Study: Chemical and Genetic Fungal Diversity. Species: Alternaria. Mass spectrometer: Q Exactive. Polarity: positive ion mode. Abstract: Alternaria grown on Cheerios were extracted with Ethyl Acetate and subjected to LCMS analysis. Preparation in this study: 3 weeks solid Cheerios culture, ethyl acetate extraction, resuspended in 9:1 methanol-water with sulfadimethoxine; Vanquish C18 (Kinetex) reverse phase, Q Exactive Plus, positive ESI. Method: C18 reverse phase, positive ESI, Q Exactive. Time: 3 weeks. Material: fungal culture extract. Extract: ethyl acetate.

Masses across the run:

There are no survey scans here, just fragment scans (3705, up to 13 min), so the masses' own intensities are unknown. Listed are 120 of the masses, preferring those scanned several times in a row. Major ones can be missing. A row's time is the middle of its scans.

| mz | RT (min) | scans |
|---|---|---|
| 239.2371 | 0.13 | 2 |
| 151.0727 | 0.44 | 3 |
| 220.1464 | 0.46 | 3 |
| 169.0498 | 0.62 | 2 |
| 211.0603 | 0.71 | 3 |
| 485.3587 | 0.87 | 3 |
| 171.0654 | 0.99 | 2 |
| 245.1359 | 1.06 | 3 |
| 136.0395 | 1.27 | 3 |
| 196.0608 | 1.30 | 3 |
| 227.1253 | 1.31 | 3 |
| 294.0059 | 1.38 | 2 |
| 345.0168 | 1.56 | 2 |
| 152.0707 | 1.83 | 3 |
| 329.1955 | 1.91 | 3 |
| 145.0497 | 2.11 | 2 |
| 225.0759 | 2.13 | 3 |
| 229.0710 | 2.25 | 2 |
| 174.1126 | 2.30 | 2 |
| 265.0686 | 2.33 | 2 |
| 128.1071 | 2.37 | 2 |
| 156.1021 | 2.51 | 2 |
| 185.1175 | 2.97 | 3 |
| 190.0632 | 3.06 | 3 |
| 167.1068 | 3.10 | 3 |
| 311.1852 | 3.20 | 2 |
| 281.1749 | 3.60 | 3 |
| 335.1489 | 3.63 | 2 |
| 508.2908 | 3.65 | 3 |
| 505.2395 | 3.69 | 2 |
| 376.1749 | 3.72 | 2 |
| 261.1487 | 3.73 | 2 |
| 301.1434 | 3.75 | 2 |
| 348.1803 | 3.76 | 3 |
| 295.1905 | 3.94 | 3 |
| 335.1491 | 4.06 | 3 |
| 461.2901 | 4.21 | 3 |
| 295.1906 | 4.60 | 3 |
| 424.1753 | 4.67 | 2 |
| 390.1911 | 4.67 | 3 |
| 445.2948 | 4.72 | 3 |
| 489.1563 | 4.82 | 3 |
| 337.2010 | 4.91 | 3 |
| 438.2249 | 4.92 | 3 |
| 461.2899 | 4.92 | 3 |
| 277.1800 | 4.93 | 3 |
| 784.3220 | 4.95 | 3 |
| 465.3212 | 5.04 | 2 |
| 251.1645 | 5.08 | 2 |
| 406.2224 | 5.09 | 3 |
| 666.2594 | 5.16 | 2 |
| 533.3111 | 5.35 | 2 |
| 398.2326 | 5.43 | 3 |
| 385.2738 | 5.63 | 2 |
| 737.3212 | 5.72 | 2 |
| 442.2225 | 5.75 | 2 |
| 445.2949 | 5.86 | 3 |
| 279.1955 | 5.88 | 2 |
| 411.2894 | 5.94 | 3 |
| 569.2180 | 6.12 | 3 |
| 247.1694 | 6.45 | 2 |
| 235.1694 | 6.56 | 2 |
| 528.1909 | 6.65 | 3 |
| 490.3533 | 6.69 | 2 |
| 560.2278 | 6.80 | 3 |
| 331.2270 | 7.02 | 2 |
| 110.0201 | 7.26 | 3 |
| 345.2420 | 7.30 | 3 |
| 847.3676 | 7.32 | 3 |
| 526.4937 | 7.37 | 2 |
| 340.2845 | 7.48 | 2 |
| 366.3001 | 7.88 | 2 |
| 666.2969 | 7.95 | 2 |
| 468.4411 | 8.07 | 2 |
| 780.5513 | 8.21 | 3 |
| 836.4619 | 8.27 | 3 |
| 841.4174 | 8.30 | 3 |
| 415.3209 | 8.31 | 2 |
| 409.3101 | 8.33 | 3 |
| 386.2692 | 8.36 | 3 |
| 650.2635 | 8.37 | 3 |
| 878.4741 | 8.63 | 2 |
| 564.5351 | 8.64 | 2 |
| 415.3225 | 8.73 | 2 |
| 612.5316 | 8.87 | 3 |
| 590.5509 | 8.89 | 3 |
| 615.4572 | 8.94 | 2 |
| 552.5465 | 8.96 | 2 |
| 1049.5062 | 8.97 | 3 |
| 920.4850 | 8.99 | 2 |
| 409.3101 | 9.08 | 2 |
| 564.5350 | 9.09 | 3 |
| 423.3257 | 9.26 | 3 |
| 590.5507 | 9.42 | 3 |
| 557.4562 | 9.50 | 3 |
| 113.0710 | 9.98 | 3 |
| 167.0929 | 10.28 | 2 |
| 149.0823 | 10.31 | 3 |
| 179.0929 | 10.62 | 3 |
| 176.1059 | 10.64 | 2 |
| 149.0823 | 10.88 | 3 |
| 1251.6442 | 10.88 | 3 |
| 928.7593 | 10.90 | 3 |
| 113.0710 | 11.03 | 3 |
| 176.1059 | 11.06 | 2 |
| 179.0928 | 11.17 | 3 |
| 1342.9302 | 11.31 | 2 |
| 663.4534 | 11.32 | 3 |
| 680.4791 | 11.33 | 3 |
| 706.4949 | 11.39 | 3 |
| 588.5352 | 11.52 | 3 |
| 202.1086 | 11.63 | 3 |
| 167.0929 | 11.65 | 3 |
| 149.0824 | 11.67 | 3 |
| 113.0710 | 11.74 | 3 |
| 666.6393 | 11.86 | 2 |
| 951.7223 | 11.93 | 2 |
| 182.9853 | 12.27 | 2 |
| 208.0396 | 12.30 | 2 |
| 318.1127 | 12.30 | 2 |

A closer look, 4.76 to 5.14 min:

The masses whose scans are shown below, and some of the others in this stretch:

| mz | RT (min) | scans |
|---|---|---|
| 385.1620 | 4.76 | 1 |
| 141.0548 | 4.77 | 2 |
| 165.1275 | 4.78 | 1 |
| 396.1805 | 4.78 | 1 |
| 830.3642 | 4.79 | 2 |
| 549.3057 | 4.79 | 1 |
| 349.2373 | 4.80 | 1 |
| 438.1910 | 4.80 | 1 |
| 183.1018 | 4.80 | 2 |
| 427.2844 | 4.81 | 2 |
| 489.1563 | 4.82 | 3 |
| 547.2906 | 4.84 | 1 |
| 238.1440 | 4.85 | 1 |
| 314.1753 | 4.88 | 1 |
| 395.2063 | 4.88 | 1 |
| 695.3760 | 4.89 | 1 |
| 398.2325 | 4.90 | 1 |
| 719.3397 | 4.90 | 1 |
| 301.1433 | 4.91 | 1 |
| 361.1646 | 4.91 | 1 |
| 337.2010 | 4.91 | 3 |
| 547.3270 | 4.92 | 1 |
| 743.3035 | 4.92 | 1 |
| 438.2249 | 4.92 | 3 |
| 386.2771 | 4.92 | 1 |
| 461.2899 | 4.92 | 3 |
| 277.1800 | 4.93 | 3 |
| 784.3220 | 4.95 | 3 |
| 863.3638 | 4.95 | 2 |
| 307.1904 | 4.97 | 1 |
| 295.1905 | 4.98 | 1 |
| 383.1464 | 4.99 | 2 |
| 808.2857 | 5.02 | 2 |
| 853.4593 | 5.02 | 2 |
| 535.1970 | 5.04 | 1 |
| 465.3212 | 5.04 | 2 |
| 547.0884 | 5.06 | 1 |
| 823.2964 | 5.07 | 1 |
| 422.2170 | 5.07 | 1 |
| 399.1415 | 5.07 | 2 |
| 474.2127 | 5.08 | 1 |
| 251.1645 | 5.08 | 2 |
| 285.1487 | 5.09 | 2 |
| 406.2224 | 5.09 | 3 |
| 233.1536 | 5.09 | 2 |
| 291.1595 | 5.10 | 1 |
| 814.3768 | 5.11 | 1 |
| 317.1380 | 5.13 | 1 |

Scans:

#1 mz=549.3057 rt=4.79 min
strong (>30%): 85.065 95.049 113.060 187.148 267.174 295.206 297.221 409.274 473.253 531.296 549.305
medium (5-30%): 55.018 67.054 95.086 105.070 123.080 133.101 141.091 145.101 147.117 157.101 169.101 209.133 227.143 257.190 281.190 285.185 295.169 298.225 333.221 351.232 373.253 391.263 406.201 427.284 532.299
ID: The ion is C30H45O9+. (p = 0.94). Likely class: Steroids and steroid derivatives.
Peak formulas, by exact mass: 549.305 = C30H45O9+ precursor; 531.296 = C30H43O8+ (H2O lost); 473.253 = C27H37O7+ (C3H8O2 lost); 427.284 = C27H39O4+; 409.274 = C27H37O3+; 391.263 = C27H35O2+; 373.253 = C27H33O+; 351.232 = C24H31O2+; 297.221 = C21H29O+; 295.206 = C21H27O+; 295.169 = C20H23O2+; 285.185 = C19H25O2+; 281.190 = C20H25O+; 267.174 = C19H23O+; 257.190 = C18H25O+; 227.143 = C16H19O+; 209.133 = C16H17+; 187.148 = C14H19+; 169.101 = C13H13+; 157.101 = C12H13+; 147.117 = C11H15+; 145.101 = C11H13+; 141.091 = C8H13O2+; 133.101 = C10H13+; 123.080 = C8H11O+; 113.060 = C6H9O2+; 105.070 = C8H9+; 95.086 = C7H11+; 95.049 = C6H7O+; 85.065 = C5H9O+; 67.054 = C5H7+; 55.018 = C3H3O+

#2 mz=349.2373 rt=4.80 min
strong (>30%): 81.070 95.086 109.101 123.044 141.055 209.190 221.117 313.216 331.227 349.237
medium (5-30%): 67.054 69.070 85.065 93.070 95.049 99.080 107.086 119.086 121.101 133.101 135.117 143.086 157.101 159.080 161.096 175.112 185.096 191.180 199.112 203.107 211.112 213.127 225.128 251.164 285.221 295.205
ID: The ion is C21H33O4+. (p = 1.00). Likely class: Prenol lipids.
Peak formulas, by exact mass: 349.237 = C21H33O4+ precursor; 331.227 = C21H31O3+ (H2O lost); 313.216 = C21H29O2+ (2 H2O lost); 295.205 = C21H27O+ (3 H2O lost); 285.221 = C20H29O+ (CH2O2 + H2O lost); 251.164 = C15H23O3+ (C6H10O lost); 221.117 = C13H17O3+; 209.190 = C14H25O+; 203.107 = C13H15O2+; 191.180 = C14H23+; 185.096 = C13H13O+; 175.112 = C12H15O+; 161.096 = C11H13O+; 159.080 = C11H11O+; 157.101 = C12H13+; 143.086 = C11H11+; 141.055 = C7H9O3+; 135.117 = C10H15+; 133.101 = C10H13+; 123.044 = C7H7O2+; 121.101 = C9H13+; 119.086 = C9H11+; 109.101 = C8H13+; 107.086 = C8H11+; 99.080 = C6H11O+; 95.086 = C7H11+; 95.049 = C6H7O+; 93.070 = C7H9+; 85.065 = C5H9O+; 81.070 = C6H9+; 69.070 = C5H9+; 67.054 = C5H7+

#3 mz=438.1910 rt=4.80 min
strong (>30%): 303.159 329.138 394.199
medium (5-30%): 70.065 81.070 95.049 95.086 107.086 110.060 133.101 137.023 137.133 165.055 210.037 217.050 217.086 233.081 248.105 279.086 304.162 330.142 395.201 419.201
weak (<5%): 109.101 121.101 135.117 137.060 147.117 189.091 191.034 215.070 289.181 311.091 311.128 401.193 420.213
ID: Ion formula probably C25H28NO6+. (p = 0.58).
Peak formulas, by exact mass: 329.138 = C19H21O5+; 311.128 = C19H19O4+; 311.091 = C18H15O5+; 303.159 = C18H23O4+; 279.086 = C14H15O6+; 233.081 = C13H13O4+; 217.086 = C13H13O3+; 217.050 = C12H9O4+; 215.070 = C13H11O3+; 191.034 = C10H7O4+; 189.091 = C12H13O2+; 165.055 = C9H9O3+; 147.117 = C11H15+; 137.133 = C10H17+; 137.060 = C8H9O2+; 137.023 = C7H5O3+; 135.117 = C10H15+; 133.101 = C10H13+; 121.101 = C9H13+; 110.060 = C6H8NO+; 109.101 = C8H13+; 107.086 = C8H11+; 95.086 = C7H11+; 95.049 = C6H7O+; 81.070 = C6H9+; 70.065 = C4H8N+

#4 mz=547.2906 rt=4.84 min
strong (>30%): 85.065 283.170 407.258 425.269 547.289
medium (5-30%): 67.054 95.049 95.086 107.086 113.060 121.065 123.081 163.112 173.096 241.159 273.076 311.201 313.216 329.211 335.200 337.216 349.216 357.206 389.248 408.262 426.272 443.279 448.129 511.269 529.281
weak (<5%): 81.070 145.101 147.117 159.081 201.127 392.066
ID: Ion formula probably C30H43O9+. (p = 0.59).
Peak formulas, by exact mass: 547.289 = C30H43O9+ precursor; 529.281 = C30H41O8+ (H2O lost); 511.269 = C30H39O7+ (2 H2O lost); 443.279 = C27H39O5+; 425.269 = C27H37O4+; 407.258 = C27H35O3+; 389.248 = C27H33O2+; 357.206 = C22H29O4+; 349.216 = C24H29O2+; 337.216 = C23H29O2+; 335.200 = C23H27O2+; 329.211 = C21H29O3+; 313.216 = C21H29O2+; 311.201 = C21H27O2+; 283.170 = C19H23O2+; 273.076 = C15H13O5+; 241.159 = C17H21O+; 201.127 = C14H17O+; 173.096 = C12H13O+; 163.112 = C11H15O+; 159.081 = C11H11O+; 147.117 = C11H15+; 145.101 = C11H13+; 123.081 = C8H11O+; 121.065 = C8H9O+; 113.060 = C6H9O2+; 107.086 = C8H11+; 95.086 = C7H11+; 95.049 = C6H7O+; 85.065 = C5H9O+; 81.070 = C6H9+; 67.054 = C5H7+

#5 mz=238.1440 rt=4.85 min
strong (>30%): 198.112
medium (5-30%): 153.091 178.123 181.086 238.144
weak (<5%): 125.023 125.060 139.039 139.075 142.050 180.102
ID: The ion is C13H20NO3+. (p = 1.00).
Peak formulas, by exact mass: 238.144 = C13H20NO3+ precursor; 198.112 = C10H16NO3+ (C3H4 lost); 181.086 = C10H13O3+ (C3H7N lost); 178.123 = C11H16NO+ (C2H4O2 lost); 153.091 = C9H13O2+ (C4H7NO lost); 142.050 = C6H8NO3+ (C7H12 lost); 125.023 = C6H5O3+

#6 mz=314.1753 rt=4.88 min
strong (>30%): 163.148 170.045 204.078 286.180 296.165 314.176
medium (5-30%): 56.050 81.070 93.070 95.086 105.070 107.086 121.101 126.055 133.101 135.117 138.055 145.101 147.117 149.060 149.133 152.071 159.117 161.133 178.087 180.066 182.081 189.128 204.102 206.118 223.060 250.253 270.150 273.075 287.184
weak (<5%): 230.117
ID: The ion is C19H24NO3+. (p = 0.95).
Peak formulas, by exact mass: 314.176 = C19H24NO3+ precursor; 296.165 = C19H22NO2+ (H2O lost); 286.180 = C18H24NO2+ (CO lost); 270.150 = C17H20NO2+ (C2H4O lost); 230.117 = C14H16NO2+ (C5H8O lost); 206.118 = C12H16NO2+; 204.102 = C12H14NO2+; 204.078 = C12H12O3+•; 189.128 = C13H17O+; 182.081 = C9H12NO3+; 180.066 = C9H10NO3+; 178.087 = C10H12NO2+; 163.148 = C12H19+; 161.133 = C12H17+; 159.117 = C12H15+; 152.071 = C8H10NO2+; 149.133 = C11H17+; 149.060 = C9H9O2+; 147.117 = C11H15+; 145.101 = C11H13+; 138.055 = C7H8NO2+; 135.117 = C10H15+; 133.101 = C10H13+; 126.055 = C6H8NO2+; 121.101 = C9H13+; 107.086 = C8H11+; 105.070 = C8H9+; 95.086 = C7H11+; 93.070 = C7H9+; 81.070 = C6H9+; 56.050 = C3H6N+

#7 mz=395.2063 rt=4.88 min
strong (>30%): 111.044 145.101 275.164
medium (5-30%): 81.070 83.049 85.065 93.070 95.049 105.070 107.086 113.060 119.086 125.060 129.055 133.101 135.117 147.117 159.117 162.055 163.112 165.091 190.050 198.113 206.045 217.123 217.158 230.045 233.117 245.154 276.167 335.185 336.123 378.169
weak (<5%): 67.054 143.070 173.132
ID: Ion C21H31O7+, likely [M+H]+ of C21H30O7; structure open. (p = 0.90).
Peak formulas, by exact mass: 335.185 = C19H27O5+ (C2H4O2 lost); 275.164 = C17H23O3+; 245.154 = C16H21O2+; 233.117 = C14H17O3+; 217.158 = C15H21O+; 217.123 = C14H17O2+; 173.132 = C13H17+; 165.091 = C10H13O2+; 163.112 = C11H15O+; 159.117 = C12H15+; 147.117 = C11H15+; 145.101 = C11H13+; 143.070 = C7H11O3+; 135.117 = C10H15+; 133.101 = C10H13+; 129.055 = C6H9O3+; 125.060 = C7H9O2+; 119.086 = C9H11+; 113.060 = C6H9O2+; 111.044 = C6H7O2+; 107.086 = C8H11+; 105.070 = C8H9+; 95.049 = C6H7O+; 93.070 = C7H9+; 85.065 = C5H9O+; 83.049 = C5H7O+; 81.070 = C6H9+; 67.054 = C5H7+

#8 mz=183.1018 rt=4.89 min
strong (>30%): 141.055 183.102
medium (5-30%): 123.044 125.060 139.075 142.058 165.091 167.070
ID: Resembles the [M+H]+ spectrum of 2-Methyl-5-(prop-1-en-2-yl)cyclohex-3-enone (C=C(C)C1C=CC(C)C(=O)C1, m/z 151.1117); the precursor differs by +O2. Formula C10H14O3, [M+H]+. Reads as two more oxygens. Treat the relationship as a lead only.
Peak formulas, by exact mass: 183.102 = C10H15O3+ precursor; 165.091 = C10H13O2+ (H2O lost); 141.055 = C7H9O3+ (C3H6 lost); 139.075 = C8H11O2+ (C2H4O lost); 125.060 = C7H9O2+ (C3H6O lost); 123.044 = C7H7O2+ (C3H8O lost)

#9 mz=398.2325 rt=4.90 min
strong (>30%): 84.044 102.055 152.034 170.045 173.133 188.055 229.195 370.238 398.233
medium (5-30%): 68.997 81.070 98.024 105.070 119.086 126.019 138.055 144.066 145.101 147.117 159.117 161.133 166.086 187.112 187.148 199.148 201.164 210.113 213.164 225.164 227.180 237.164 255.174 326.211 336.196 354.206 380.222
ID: Ion C24H32NO4+, likely [M+H]+ of C24H31NO4; structure open. (p = 0.91). Likely class: Pyrrolines.
Peak formulas, by exact mass: 398.233 = C24H32NO4+ precursor; 380.222 = C24H30NO3+ (H2O lost); 370.238 = C23H32NO3+ (CO lost); 354.206 = C22H28NO3+ (C2H4O lost); 336.196 = C22H26NO2+ (C2H6O2 lost); 326.211 = C21H28NO2+ (C3H4O2 lost); 255.174 = C18H23O+; 237.164 = C18H21+; 229.195 = C17H25+; 227.180 = C17H23+; 225.164 = C17H21+; 213.164 = C16H21+; 210.113 = C11H16NO3+; 201.164 = C15H21+; 199.148 = C15H19+; 187.148 = C14H19+; 187.112 = C13H15O+; 173.133 = C13H17+; 170.045 = C7H8NO4+; 166.086 = C9H12NO2+; 161.133 = C12H17+; 159.117 = C12H15+; 152.034 = C7H6NO3+; 147.117 = C11H15+; 145.101 = C11H13+; 144.066 = C6H10NO3+; 138.055 = C7H8NO2+; 126.019 = C5H4NO3+; 119.086 = C9H11+; 105.070 = C8H9+; 102.055 = C4H8NO2+; 98.024 = C4H4NO2+; 84.044 = C4H6NO+; 81.070 = C6H9+; 68.997 = C3HO2+
Candidates for C24H31NO4 [M+H]+, with the chance of each: 0.15 Altercrasin E, CC=CC1C=C2C=CC3CC(C)CCC3C2(C)C(=O)C12C(=O)NC(C(C)O)C2=O; 0.10 CC=CC=CC1C=CC2CC(C)C=CC2C1(C)C(O)=C1C(=O)NC(C(C)O)C1=O (in silico); 0.75 something else

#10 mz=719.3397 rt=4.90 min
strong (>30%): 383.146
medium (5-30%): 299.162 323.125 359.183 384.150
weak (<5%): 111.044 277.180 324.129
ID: Candidate ion formulas, none certain: C39H52NaO11+, score 0.41.

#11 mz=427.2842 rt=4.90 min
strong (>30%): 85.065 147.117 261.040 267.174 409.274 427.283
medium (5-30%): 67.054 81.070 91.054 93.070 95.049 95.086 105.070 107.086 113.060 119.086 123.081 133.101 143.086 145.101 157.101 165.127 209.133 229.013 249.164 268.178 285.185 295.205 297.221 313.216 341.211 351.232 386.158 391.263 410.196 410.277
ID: The ion is C27H39O4+. (p = 1.00).
Peak formulas, by exact mass: 427.283 = C27H39O4+ precursor; 409.274 = C27H37O3+ (H2O lost); 391.263 = C27H35O2+ (2 H2O lost); 351.232 = C24H31O2+ (C3H8O2 lost); 341.211 = C22H29O3+ (C5H10O lost); 313.216 = C21H29O2+; 297.221 = C21H29O+; 295.205 = C21H27O+; 285.185 = C19H25O2+; 267.174 = C19H23O+; 249.164 = C19H21+; 209.133 = C16H17+; 165.127 = C11H17O+; 157.101 = C12H13+; 147.117 = C11H15+; 145.101 = C11H13+; 143.086 = C11H11+; 133.101 = C10H13+; 123.081 = C8H11O+; 119.086 = C9H11+; 113.060 = C6H9O2+; 107.086 = C8H11+; 105.070 = C8H9+; 95.086 = C7H11+; 95.049 = C6H7O+; 93.070 = C7H9+; 91.054 = C7H7+; 85.065 = C5H9O+; 81.070 = C6H9+; 67.054 = C5H7+

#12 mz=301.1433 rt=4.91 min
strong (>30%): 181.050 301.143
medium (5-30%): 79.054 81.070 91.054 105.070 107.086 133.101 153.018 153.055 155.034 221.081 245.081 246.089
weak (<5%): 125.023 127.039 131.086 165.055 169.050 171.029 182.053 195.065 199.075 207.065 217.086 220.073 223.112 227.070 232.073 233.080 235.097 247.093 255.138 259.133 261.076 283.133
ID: The ion is C18H21O4+. (p = 0.99).
Peak formulas, by exact mass: 301.143 = C18H21O4+ precursor; 283.133 = C18H19O3+ (H2O lost); 246.089 = C14H14O4+•; 245.081 = C14H13O4+ (C4H8 lost); 235.097 = C13H15O4+ (C5H6 lost); 233.080 = C13H13O4+ (C5H8 lost); 221.081 = C12H13O4+ (C6H8 lost); 217.086 = C13H13O3+ (C5H8O lost); 207.065 = C11H11O4+ (C7H10 lost); 199.075 = C13H11O2+; 195.065 = C10H11O4+; 181.050 = C9H9O4+; 155.034 = C7H7O4+; 153.055 = C8H9O3+; 153.018 = C7H5O4+; 133.101 = C10H13+; 127.039 = C6H7O3+; 107.086 = C8H11+; 105.070 = C8H9+; 91.054 = C7H7+; 81.070 = C6H9+; 79.054 = C6H7+

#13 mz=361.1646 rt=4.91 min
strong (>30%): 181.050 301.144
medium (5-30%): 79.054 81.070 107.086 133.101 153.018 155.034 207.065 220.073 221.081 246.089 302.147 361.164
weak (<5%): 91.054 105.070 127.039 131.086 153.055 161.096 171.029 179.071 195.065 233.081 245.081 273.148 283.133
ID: The ion is C20H25O6+. (p = 0.99).
Peak formulas, by exact mass: 361.164 = C20H25O6+ precursor; 301.144 = C18H21O4+ (C2H4O2 lost); 246.089 = C14H14O4+•; 245.081 = C14H13O4+; 221.081 = C12H13O4+; 207.065 = C11H11O4+; 195.065 = C10H11O4+; 181.050 = C9H9O4+; 155.034 = C7H7O4+; 153.018 = C7H5O4+; 133.101 = C10H13+; 107.086 = C8H11+; 105.070 = C8H9+; 81.070 = C6H9+; 79.054 = C6H7+

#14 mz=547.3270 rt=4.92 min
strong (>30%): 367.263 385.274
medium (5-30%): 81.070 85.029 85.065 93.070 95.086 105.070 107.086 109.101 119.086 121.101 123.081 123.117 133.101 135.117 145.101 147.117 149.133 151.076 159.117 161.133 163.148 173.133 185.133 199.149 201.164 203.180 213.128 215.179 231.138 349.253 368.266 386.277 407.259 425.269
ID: Ion C31H47O8+, likely [M+H]+ of C31H46O8; structure open. (p = 0.85).
Peak formulas, by exact mass: 425.269 = C27H37O4+; 385.274 = C25H37O3+; 367.263 = C25H35O2+; 349.253 = C25H33O+; 231.138 = C15H19O2+; 215.179 = C16H23+; 213.128 = C15H17O+; 203.180 = C15H23+; 201.164 = C15H21+; 199.149 = C15H19+; 185.133 = C14H17+; 173.133 = C13H17+; 163.148 = C12H19+; 161.133 = C12H17+; 159.117 = C12H15+; 151.076 = C9H11O2+; 149.133 = C11H17+; 147.117 = C11H15+; 145.101 = C11H13+; 135.117 = C10H15+; 133.101 = C10H13+; 123.117 = C9H15+; 123.081 = C8H11O+; 121.101 = C9H13+; 119.086 = C9H11+; 109.101 = C8H13+; 107.086 = C8H11+; 105.070 = C8H9+; 95.086 = C7H11+; 93.070 = C7H9+; 85.065 = C5H9O+; 85.029 = C4H5O2+; 81.070 = C6H9+

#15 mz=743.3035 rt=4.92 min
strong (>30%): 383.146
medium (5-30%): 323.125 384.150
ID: Ion formula probably C40H48NaO12+. (p = 0.79).
Peak formulas, by exact mass: 383.146 = C20H24NaO6+; 323.125 = C18H20NaO4+

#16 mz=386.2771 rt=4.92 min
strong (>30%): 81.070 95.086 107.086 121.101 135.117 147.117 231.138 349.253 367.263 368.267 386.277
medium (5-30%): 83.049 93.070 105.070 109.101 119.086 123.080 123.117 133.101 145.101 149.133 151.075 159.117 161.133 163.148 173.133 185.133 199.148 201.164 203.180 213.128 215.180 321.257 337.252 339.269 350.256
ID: The ion is C25H37O3+. What was isolated is the M+1 isotope of that ion. (p = 0.97)

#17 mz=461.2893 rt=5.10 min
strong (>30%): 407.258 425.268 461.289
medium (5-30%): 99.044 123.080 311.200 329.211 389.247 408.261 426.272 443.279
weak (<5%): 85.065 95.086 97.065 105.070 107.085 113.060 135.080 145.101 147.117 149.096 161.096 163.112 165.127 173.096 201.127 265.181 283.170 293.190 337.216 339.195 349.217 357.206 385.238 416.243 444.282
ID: The ion is C27H41O6+. (p = 0.98). Likely class: Steroids and steroid derivatives.
Peak formulas, by exact mass: 461.289 = C27H41O6+ precursor; 443.279 = C27H39O5+ (H2O lost); 425.268 = C27H37O4+ (2 H2O lost); 407.258 = C27H35O3+ (3 H2O lost); 389.247 = C27H33O2+; 357.206 = C22H29O4+; 329.211 = C21H29O3+; 311.200 = C21H27O2+; 283.170 = C19H23O2+; 173.096 = C12H13O+; 147.117 = C11H15+; 123.080 = C8H11O+; 99.044 = C5H7O2+; 85.065 = C5H9O+

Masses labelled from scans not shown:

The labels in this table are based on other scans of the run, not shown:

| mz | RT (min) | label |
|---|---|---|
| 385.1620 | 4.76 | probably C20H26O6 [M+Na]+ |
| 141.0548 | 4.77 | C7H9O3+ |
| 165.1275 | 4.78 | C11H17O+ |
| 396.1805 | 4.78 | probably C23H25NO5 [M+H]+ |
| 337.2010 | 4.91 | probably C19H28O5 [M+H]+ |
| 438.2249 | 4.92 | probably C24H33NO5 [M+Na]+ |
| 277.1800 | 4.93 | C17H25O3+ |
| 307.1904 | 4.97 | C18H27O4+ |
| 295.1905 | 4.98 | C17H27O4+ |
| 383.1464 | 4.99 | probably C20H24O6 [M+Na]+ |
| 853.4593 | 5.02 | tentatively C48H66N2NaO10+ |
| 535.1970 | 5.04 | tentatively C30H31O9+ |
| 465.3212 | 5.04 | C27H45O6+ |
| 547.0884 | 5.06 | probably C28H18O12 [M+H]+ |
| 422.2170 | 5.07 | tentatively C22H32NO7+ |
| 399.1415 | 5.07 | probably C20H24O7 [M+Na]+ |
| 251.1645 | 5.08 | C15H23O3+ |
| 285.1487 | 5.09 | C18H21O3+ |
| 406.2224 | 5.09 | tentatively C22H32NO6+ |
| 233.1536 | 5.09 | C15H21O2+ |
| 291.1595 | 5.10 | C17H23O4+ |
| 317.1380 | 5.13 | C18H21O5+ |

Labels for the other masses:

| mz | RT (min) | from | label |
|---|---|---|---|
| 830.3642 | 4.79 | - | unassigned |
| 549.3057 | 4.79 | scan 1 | C30H45O9+ |
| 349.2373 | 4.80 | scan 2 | C21H33O4+ |
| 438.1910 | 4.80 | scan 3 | tentatively C25H28NO6+ |
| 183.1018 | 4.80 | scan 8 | probably C10H14O3 [M+H]+ |
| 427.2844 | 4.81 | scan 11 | C27H39O4+ |
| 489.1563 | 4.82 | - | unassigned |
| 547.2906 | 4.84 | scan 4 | tentatively C30H43O9+ |
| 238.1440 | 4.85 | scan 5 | C13H20NO3+ |
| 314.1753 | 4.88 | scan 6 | C19H24NO3+ |
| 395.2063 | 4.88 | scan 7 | probably C21H30O7 [M+H]+ |
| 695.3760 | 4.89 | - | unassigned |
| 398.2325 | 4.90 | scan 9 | probably C24H31NO4 [M+H]+ |
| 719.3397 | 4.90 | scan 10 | unassigned |
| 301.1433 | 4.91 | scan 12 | C18H21O4+ |
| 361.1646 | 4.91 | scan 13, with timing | probably [M+H]+ of the molecule that gives 383.1464 (C20H24O6) |
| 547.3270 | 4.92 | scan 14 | probably C31H46O8 [M+H]+ |
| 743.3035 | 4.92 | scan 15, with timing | probably [2M+Na]+ of the molecule that gives 383.1464 (C20H24O6) |
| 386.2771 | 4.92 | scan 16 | perhaps an isotope peak of C25H37O3+ |
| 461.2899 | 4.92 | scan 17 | C27H41O6+ |
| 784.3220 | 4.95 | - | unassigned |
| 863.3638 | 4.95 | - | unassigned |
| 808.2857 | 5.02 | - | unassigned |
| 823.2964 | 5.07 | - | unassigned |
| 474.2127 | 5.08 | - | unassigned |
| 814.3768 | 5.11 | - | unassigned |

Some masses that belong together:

- At 4.99 min, 3 masses probably come from one molecule, C20H24O6: 383.1464 [M+Na]+, 361.1646 [M+H]+ and 743.3035 [2M+Na]+.